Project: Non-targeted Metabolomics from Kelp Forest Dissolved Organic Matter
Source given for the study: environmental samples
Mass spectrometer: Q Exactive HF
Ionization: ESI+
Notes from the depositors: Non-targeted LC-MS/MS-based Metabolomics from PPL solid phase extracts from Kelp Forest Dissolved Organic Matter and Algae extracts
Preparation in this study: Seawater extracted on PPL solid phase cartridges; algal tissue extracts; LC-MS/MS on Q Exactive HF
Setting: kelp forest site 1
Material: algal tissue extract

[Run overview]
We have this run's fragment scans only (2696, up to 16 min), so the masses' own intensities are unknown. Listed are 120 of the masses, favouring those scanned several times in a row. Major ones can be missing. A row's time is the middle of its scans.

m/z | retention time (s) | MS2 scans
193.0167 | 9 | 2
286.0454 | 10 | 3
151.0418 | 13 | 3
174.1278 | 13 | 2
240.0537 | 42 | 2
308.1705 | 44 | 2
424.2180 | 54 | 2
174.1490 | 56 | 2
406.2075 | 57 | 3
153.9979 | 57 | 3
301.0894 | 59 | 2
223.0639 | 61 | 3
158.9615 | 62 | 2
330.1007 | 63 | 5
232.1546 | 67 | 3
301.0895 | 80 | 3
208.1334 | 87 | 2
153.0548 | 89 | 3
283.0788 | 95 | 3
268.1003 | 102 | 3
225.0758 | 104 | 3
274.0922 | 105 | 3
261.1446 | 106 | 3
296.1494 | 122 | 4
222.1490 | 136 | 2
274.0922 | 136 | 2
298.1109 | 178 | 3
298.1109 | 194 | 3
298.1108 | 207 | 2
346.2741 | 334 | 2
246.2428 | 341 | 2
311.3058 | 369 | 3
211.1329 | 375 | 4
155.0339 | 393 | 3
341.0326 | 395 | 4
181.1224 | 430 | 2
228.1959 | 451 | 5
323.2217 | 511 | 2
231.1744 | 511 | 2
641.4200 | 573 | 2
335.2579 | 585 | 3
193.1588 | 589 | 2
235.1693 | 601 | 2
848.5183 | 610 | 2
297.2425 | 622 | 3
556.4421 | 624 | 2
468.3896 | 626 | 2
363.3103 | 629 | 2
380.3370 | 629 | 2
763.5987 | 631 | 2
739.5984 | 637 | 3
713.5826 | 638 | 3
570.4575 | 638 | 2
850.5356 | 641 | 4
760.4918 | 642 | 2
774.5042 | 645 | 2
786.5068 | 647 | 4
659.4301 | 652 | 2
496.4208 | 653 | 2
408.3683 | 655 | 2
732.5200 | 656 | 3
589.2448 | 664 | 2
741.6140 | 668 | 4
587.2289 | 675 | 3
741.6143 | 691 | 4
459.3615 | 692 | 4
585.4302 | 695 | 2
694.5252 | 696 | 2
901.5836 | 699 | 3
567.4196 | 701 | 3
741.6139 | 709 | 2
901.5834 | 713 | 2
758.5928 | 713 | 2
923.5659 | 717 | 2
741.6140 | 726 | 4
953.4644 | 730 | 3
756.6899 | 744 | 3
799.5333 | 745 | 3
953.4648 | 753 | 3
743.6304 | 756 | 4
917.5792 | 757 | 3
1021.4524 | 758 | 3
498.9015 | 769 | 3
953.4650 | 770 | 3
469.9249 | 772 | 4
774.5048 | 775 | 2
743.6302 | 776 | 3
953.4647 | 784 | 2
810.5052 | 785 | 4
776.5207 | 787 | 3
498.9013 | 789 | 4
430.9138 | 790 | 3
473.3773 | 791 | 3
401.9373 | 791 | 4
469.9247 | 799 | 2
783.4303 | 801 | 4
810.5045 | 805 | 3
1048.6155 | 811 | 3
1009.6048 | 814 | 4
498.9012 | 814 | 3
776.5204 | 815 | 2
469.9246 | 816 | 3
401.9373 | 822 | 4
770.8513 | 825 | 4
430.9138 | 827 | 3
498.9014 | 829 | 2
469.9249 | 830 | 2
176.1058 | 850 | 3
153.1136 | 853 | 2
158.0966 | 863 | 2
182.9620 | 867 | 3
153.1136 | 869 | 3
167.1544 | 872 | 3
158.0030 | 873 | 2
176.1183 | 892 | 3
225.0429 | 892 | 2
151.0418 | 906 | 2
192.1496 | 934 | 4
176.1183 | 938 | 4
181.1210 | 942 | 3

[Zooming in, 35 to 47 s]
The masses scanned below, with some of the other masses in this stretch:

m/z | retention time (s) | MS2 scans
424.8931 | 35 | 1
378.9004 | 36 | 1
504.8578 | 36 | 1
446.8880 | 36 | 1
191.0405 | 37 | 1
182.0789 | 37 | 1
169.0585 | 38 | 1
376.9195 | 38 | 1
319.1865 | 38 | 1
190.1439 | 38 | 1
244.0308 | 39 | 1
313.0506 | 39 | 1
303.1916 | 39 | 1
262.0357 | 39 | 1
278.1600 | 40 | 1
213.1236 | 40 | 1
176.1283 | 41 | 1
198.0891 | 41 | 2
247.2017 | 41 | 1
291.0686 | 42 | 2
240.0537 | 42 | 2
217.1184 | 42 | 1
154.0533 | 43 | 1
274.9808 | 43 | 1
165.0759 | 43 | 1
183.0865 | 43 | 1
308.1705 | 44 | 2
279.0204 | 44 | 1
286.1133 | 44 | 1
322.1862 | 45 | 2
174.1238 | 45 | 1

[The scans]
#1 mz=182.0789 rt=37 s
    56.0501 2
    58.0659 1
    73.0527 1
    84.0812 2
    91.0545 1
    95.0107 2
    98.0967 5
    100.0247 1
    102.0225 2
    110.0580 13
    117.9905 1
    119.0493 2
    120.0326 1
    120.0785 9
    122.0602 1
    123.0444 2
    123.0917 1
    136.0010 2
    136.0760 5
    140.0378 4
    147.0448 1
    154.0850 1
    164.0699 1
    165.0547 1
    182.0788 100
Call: Tentatively C2:0 N-Acyl 5-aminovaleric acid, CC(=O)NCCCCC(=O)O or a related isomer (C7H13NO3, [M+Na]+). This ion alone may not settle the call.
Peaks: 182.0788 C7H13NNaO3+ precursor | 154.0850 C6H13NNaO2+ | 123.0444 C7H7O2+ | 122.0602 C7H8NO+ | 120.0785 C6H11NNa+ | 110.0580 C4H9NNaO+ | 98.0967 C6H12N+ | 95.0107 C3H4NaO2+ | 91.0545 C7H7+ | 84.0812 C5H10N+ | 58.0659 C3H8N+ | 56.0501 C3H6N+

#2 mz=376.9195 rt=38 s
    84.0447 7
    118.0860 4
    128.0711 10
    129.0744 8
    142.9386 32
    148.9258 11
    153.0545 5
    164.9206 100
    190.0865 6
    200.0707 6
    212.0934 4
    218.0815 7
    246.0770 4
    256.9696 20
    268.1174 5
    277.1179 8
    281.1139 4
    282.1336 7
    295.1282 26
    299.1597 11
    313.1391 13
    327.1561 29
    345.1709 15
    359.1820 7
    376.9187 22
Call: Fragments with one fitting formula: 128.0711 C6H10NO2+, 84.0447 C4H6NO+.

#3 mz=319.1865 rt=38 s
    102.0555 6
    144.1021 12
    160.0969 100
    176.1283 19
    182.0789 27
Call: Appears at about the same time as scan 1, and the two masses fit one molecule, C7H13NO3, as [M+Na]+ there and [2M+H]+ here. The ion is then C14H27N2O6+.
Peaks: 176.1283 C8H18NO3+ | 160.0969 C7H14NO3+ | 144.1021 C7H14NO2+ | 102.0555 C4H8NO2+

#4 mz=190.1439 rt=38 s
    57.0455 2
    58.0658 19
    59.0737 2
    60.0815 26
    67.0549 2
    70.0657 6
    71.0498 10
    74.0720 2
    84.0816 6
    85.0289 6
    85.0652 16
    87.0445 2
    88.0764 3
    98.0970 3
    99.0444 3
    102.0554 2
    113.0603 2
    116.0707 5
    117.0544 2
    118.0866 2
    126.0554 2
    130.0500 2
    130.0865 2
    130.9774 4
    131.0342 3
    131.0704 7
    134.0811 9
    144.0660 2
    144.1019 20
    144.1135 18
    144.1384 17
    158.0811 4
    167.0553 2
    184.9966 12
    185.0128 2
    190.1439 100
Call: The ion is C9H20NO3+.
Peaks: 190.1439 C9H20NO3+ precursor | 144.1384 C8H18NO+ | 144.1019 C7H14NO2+ | 134.0811 C5H12NO3+ | 131.0704 C6H11O3+ | 130.0865 C6H12NO2+ | 118.0866 C5H12NO2+ | 117.0544 C5H9O3+ | 116.0707 C5H10NO2+ | 113.0603 C6H9O2+ | 102.0554 C4H8NO2+ | 99.0444 C5H7O2+ | 98.0970 C6H12N+ | 88.0764 C4H10NO+ | 87.0445 C4H7O2+ | 85.0652 C5H9O+ | 85.0289 C4H5O2+ | 84.0816 C5H10N+ | 71.0498 C4H7O+ | 70.0657 C4H8N+ | 67.0549 C5H7+ | 60.0815 C3H10N+ | 58.0658 C3H8N+

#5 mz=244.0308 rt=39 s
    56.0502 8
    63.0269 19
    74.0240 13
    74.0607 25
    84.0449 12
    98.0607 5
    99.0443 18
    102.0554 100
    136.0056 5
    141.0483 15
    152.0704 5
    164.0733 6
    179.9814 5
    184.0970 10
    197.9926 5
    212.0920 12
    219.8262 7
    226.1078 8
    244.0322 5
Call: C6H14NO5S2+; most likely C6H13NO5S2 as [M+H]+. No structure assigned.
Peaks: 244.0322 C6H14NO5S2+ precursor | 102.0554 C4H8NO2+ | 99.0443 C5H7O2+ | 98.0607 C5H8NO+ | 84.0449 C4H6NO+ | 74.0607 C3H8NO+ | 74.0240 C2H4NO2+ | 63.0269 C2H7S+ | 56.0502 C3H6N+

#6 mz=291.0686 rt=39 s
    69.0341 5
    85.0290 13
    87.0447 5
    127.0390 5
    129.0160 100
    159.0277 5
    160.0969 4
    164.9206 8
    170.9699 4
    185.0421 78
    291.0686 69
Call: C9H16NaO9+; most likely C9H16O9 as [M+Na]+. No structure assigned.
Peaks: 291.0686 C9H16NaO9+ precursor | 185.0421 C6H10NaO5+ | 159.0277 C4H8NaO5+ | 129.0160 C3H6NaO4+ | 127.0390 C6H7O3+ | 87.0447 C4H7O2+ | 85.0290 C4H5O2+ | 69.0341 C4H5O+
Possible structures for C9H16O9 [M+Na]+ (probability): 2-(beta-mannosyl)-glyceric acid, O=C(O)C(CO)OC1OC(CO)C(O)C(O)C1O, p=0.16 | beta-mannosylglycerate, O=C(OC1OC(CO)C(O)C(O)C1O)C(O)CO, p=0.04 | something else, p=0.80

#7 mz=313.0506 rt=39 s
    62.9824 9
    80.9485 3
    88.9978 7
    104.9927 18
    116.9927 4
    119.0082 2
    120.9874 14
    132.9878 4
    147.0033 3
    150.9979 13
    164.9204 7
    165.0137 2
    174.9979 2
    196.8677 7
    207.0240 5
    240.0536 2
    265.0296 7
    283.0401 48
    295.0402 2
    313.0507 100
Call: Elutes with scan 6, and the two masses fit one molecule, C9H16O9, as [M+Na]+ there and [M+2Na-H]+ here. Without that clue: Tentative formulas, best first: C10H18O7PS+, score 0.13. Precursor loses CH2O to 283.0401, C6H10O5 to 150.9979.

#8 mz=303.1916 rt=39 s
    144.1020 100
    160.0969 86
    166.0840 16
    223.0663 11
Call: Tentative formulas, best first: C14H27N2O5+, score 0.74. If right, neutral C14H26N2O5, [M+H]+. Assuming C14H27N2O5+: fragments: 160.0969 C7H14NO3+, 144.1020 C7H14NO2+.

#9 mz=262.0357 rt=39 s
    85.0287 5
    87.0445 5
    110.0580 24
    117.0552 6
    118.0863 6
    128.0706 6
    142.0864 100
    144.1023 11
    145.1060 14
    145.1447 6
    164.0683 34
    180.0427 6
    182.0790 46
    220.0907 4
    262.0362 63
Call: Tentative composition C7H13NNaO6S+.
Peaks: 262.0362 C7H13NNaO6S+ precursor | 182.0790 C7H13NNaO3+ | 164.0683 C7H11NNaO2+ | 142.0864 C7H12NO2+ | 128.0706 C6H10NO2+ | 118.0863 C5H12NO2+ | 117.0552 C5H9O3+ | 110.0580 C4H9NNaO+ | 87.0445 C4H7O2+ | 85.0287 C4H5O2+

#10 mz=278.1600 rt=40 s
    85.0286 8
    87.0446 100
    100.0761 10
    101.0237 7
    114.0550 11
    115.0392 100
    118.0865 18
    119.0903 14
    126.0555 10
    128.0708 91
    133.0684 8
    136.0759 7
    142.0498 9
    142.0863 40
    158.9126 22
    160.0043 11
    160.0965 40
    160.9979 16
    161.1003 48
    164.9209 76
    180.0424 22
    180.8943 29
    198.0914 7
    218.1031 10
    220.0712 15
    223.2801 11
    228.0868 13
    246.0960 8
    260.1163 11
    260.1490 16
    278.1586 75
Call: Tentative formulas, best first: C12H24NO6+, score 0.82. If right, neutral C12H23NO6, [M+H]+. Assuming C12H24NO6+: peaks explained: 218.1031 C9H16NO5+, 160.0965 C7H14NO3+, 142.0863 C7H12NO2+, 142.0498 C6H8NO3+, 136.0759 C8H10NO+, 128.0708 C6H10NO2+, 126.0555 C6H8NO2+, 118.0865 C5H12NO2+, 115.0392 C5H7O3+, 114.0550 C5H8NO2+, 101.0237 C4H5O3+, 100.0761 C5H10NO+, 87.0446 C4H7O2+, 85.0286 C4H5O2+.

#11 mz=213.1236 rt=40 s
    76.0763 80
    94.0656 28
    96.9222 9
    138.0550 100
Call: Tentative composition C10H17N2O3+. This ion alone may not settle the call.
Peaks: 138.0550 C7H8NO2+ | 94.0656 C6H8N+ | 76.0763 C3H10NO+

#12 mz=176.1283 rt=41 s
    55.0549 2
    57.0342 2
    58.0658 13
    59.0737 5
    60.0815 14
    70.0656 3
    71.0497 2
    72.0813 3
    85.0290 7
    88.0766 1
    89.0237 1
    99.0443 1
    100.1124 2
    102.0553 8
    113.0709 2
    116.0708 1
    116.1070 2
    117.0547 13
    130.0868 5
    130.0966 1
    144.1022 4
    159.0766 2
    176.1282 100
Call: The ion is C8H18NO3+.
Peaks: 176.1282 C8H18NO3+ precursor | 144.1022 C7H14NO2+ | 130.0868 C6H12NO2+ | 117.0547 C5H9O3+ | 116.1070 C6H14NO+ | 116.0708 C5H10NO2+ | 102.0553 C4H8NO2+ | 100.1124 C6H14N+ | 99.0443 C5H7O2+ | 89.0237 C3H5O3+ | 88.0766 C4H10NO+ | 85.0290 C4H5O2+ | 72.0813 C4H10N+ | 71.0497 C4H7O+ | 70.0656 C4H8N+ | 60.0815 C3H10N+ | 58.0658 C3H8N+ | 57.0342 C3H5O+ | 55.0549 C4H7+

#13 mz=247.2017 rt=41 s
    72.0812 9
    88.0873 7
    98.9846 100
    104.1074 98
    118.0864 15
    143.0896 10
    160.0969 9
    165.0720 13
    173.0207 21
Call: Fragments with one fitting formula: 160.0969 C7H14NO3+, 118.0864 C5H12NO2+, 104.1074 C5H14NO+, 72.0812 C4H10N+. Often a marker: 104.1074 (choline); isomers are possible.

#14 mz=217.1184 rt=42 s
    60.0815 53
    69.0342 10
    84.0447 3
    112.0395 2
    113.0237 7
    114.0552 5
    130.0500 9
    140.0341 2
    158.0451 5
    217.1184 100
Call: The ion is C9H17N2O4+. Class: Carboxylic acids and derivatives.
Peaks: 217.1184 C9H17N2O4+ precursor | 158.0451 C6H8NO4+ | 140.0341 C6H6NO3+ | 130.0500 C5H8NO3+ | 114.0552 C5H8NO2+ | 113.0237 C5H5O3+ | 112.0395 C5H6NO2+ | 84.0447 C4H6NO+ | 69.0342 C4H5O+ | 60.0815 C3H10N+

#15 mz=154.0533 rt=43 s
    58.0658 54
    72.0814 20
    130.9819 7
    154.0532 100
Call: Likely 2-(Dimethylamino)ethanesulfonic acid, CN(C)CCS(=O)(=O)O (C4H11NO3S, [M+H]+). Class: Organic sulfonic acids and derivatives.
Peaks: 154.0532 C4H12NO3S+ precursor | 72.0814 C4H10N+ from *CCN(C)C | 58.0658 C3H8N+ dimethyliminium
Possible structures for C4H11NO3S [M+H]+ (probability): 2-(Dimethylamino)ethanesulfonic acid, CN(C)CCS(=O)(=O)O, p=0.74 | something else, p=0.26

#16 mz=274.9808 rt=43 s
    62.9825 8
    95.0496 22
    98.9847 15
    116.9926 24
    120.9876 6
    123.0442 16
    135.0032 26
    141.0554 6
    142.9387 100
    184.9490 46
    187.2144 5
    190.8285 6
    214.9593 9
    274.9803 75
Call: Tentative composition C6H12O6PS2+.
Peaks: 274.9803 C6H12O6PS2+ precursor | 184.9490 C3H6O3PS2+ | 98.9847 H4O4P+ | 95.0496 C6H7O+

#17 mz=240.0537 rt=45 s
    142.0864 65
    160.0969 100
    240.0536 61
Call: C7H14NO6S+; most likely C7H13NO6S as [M+H]+. No structure assigned.
Peaks: 240.0536 C7H14NO6S+ precursor | 160.0969 C7H14NO3+ | 142.0864 C7H12NO2+

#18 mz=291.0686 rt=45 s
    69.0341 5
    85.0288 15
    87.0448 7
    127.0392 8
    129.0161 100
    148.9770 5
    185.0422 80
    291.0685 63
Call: C9H16NaO9+; most likely C9H16O9 as [M+Na]+. No structure assigned.
Peaks: 291.0685 C9H16NaO9+ precursor | 185.0422 C6H10NaO5+ | 129.0161 C3H6NaO4+ | 127.0392 C6H7O3+ | 87.0448 C4H7O2+ | 85.0288 C4H5O2+ | 69.0341 C4H5O+
Possible structures for C9H16O9 [M+Na]+ (probability): 2-(beta-mannosyl)-glyceric acid, O=C(O)C(CO)OC1OC(CO)C(O)C(O)C1O, p=0.16 | beta-mannosylglycerate, O=C(OC1OC(CO)C(O)C(O)C1O)C(O)CO, p=0.04 | something else, p=0.80

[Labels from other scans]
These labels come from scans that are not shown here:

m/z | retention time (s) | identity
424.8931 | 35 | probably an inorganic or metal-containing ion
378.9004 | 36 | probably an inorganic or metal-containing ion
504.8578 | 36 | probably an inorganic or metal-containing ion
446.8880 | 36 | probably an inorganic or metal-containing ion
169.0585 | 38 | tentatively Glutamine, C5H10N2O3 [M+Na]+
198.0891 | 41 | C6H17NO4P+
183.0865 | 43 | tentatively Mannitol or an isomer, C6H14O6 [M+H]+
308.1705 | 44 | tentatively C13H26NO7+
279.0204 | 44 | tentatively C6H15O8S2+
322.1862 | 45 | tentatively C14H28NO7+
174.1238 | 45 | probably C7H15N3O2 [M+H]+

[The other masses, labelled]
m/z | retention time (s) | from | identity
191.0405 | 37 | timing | probably [M+2Na-H]+ of the molecule that gives 169.0585 (tentatively Glutamine)
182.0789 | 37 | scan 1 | tentatively C2:0 N-Acyl 5-aminovaleric acid or an isomer, C7H13NO3 [M+Na]+
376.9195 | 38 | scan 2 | unknown
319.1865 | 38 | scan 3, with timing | probably [2M+H]+ of the molecule that gives 182.0789 (tentatively C2:0 N-Acyl 5-aminovaleric acid or an isomer)
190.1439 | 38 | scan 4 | C9H20NO3+
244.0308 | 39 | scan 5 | probably C6H13NO5S2 [M+H]+
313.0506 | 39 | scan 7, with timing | probably [M+2Na-H]+ of the molecule that gives 291.0686 (C9H16O9)
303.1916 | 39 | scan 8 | unknown
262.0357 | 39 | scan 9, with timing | probably [M+Na]+ of the molecule that gives 240.0537 (C7H13NO6S)
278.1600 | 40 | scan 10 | unknown
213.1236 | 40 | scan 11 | tentatively C10H17N2O3+
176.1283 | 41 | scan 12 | C8H18NO3+
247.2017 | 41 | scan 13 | unknown
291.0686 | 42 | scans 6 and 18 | probably C9H16O9 [M+Na]+
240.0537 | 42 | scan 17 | probably C7H13NO6S [M+H]+
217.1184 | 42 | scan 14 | C9H17N2O4+
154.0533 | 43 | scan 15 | likely 2-(Dimethylamino)ethanesulfonic acid, C4H11NO3S [M+H]+, usually a lab contaminant
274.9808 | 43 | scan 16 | tentatively C6H12O6PS2+
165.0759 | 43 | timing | probably [M+H-H2O]+ of the molecule that gives 183.0865 (tentatively Mannitol or an isomer)
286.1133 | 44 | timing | probably [M+NH4]+ of the molecule that gives 291.0686 (C9H16O9)

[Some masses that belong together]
- At 37 s, 2 masses probably come from one molecule, tentatively C2:0 N-Acyl 5-aminovaleric acid or an isomer (C7H13NO3): 182.0789 [M+Na]+ and 319.1865 [2M+H]+.
- At 38 s, 2 masses probably come from one molecule, tentatively Glutamine (C5H10N2O3): 169.0585 [M+Na]+ and 191.0405 [M+2Na-H]+.
- At 42 s, 3 masses probably come from one molecule, C9H16O9: 291.0686 [M+Na]+, 286.1133 [M+NH4]+ and 313.0506 [M+2Na-H]+.
- At 42 s, 2 masses probably come from one molecule, C7H13NO6S: 240.0537 [M+H]+ and 262.0357 [M+Na]+.
- At 43 s, 2 masses probably come from one molecule, tentatively Mannitol or an isomer (C6H14O6): 183.0865 [M+H]+ and 165.0759 [M+H-H2O]+.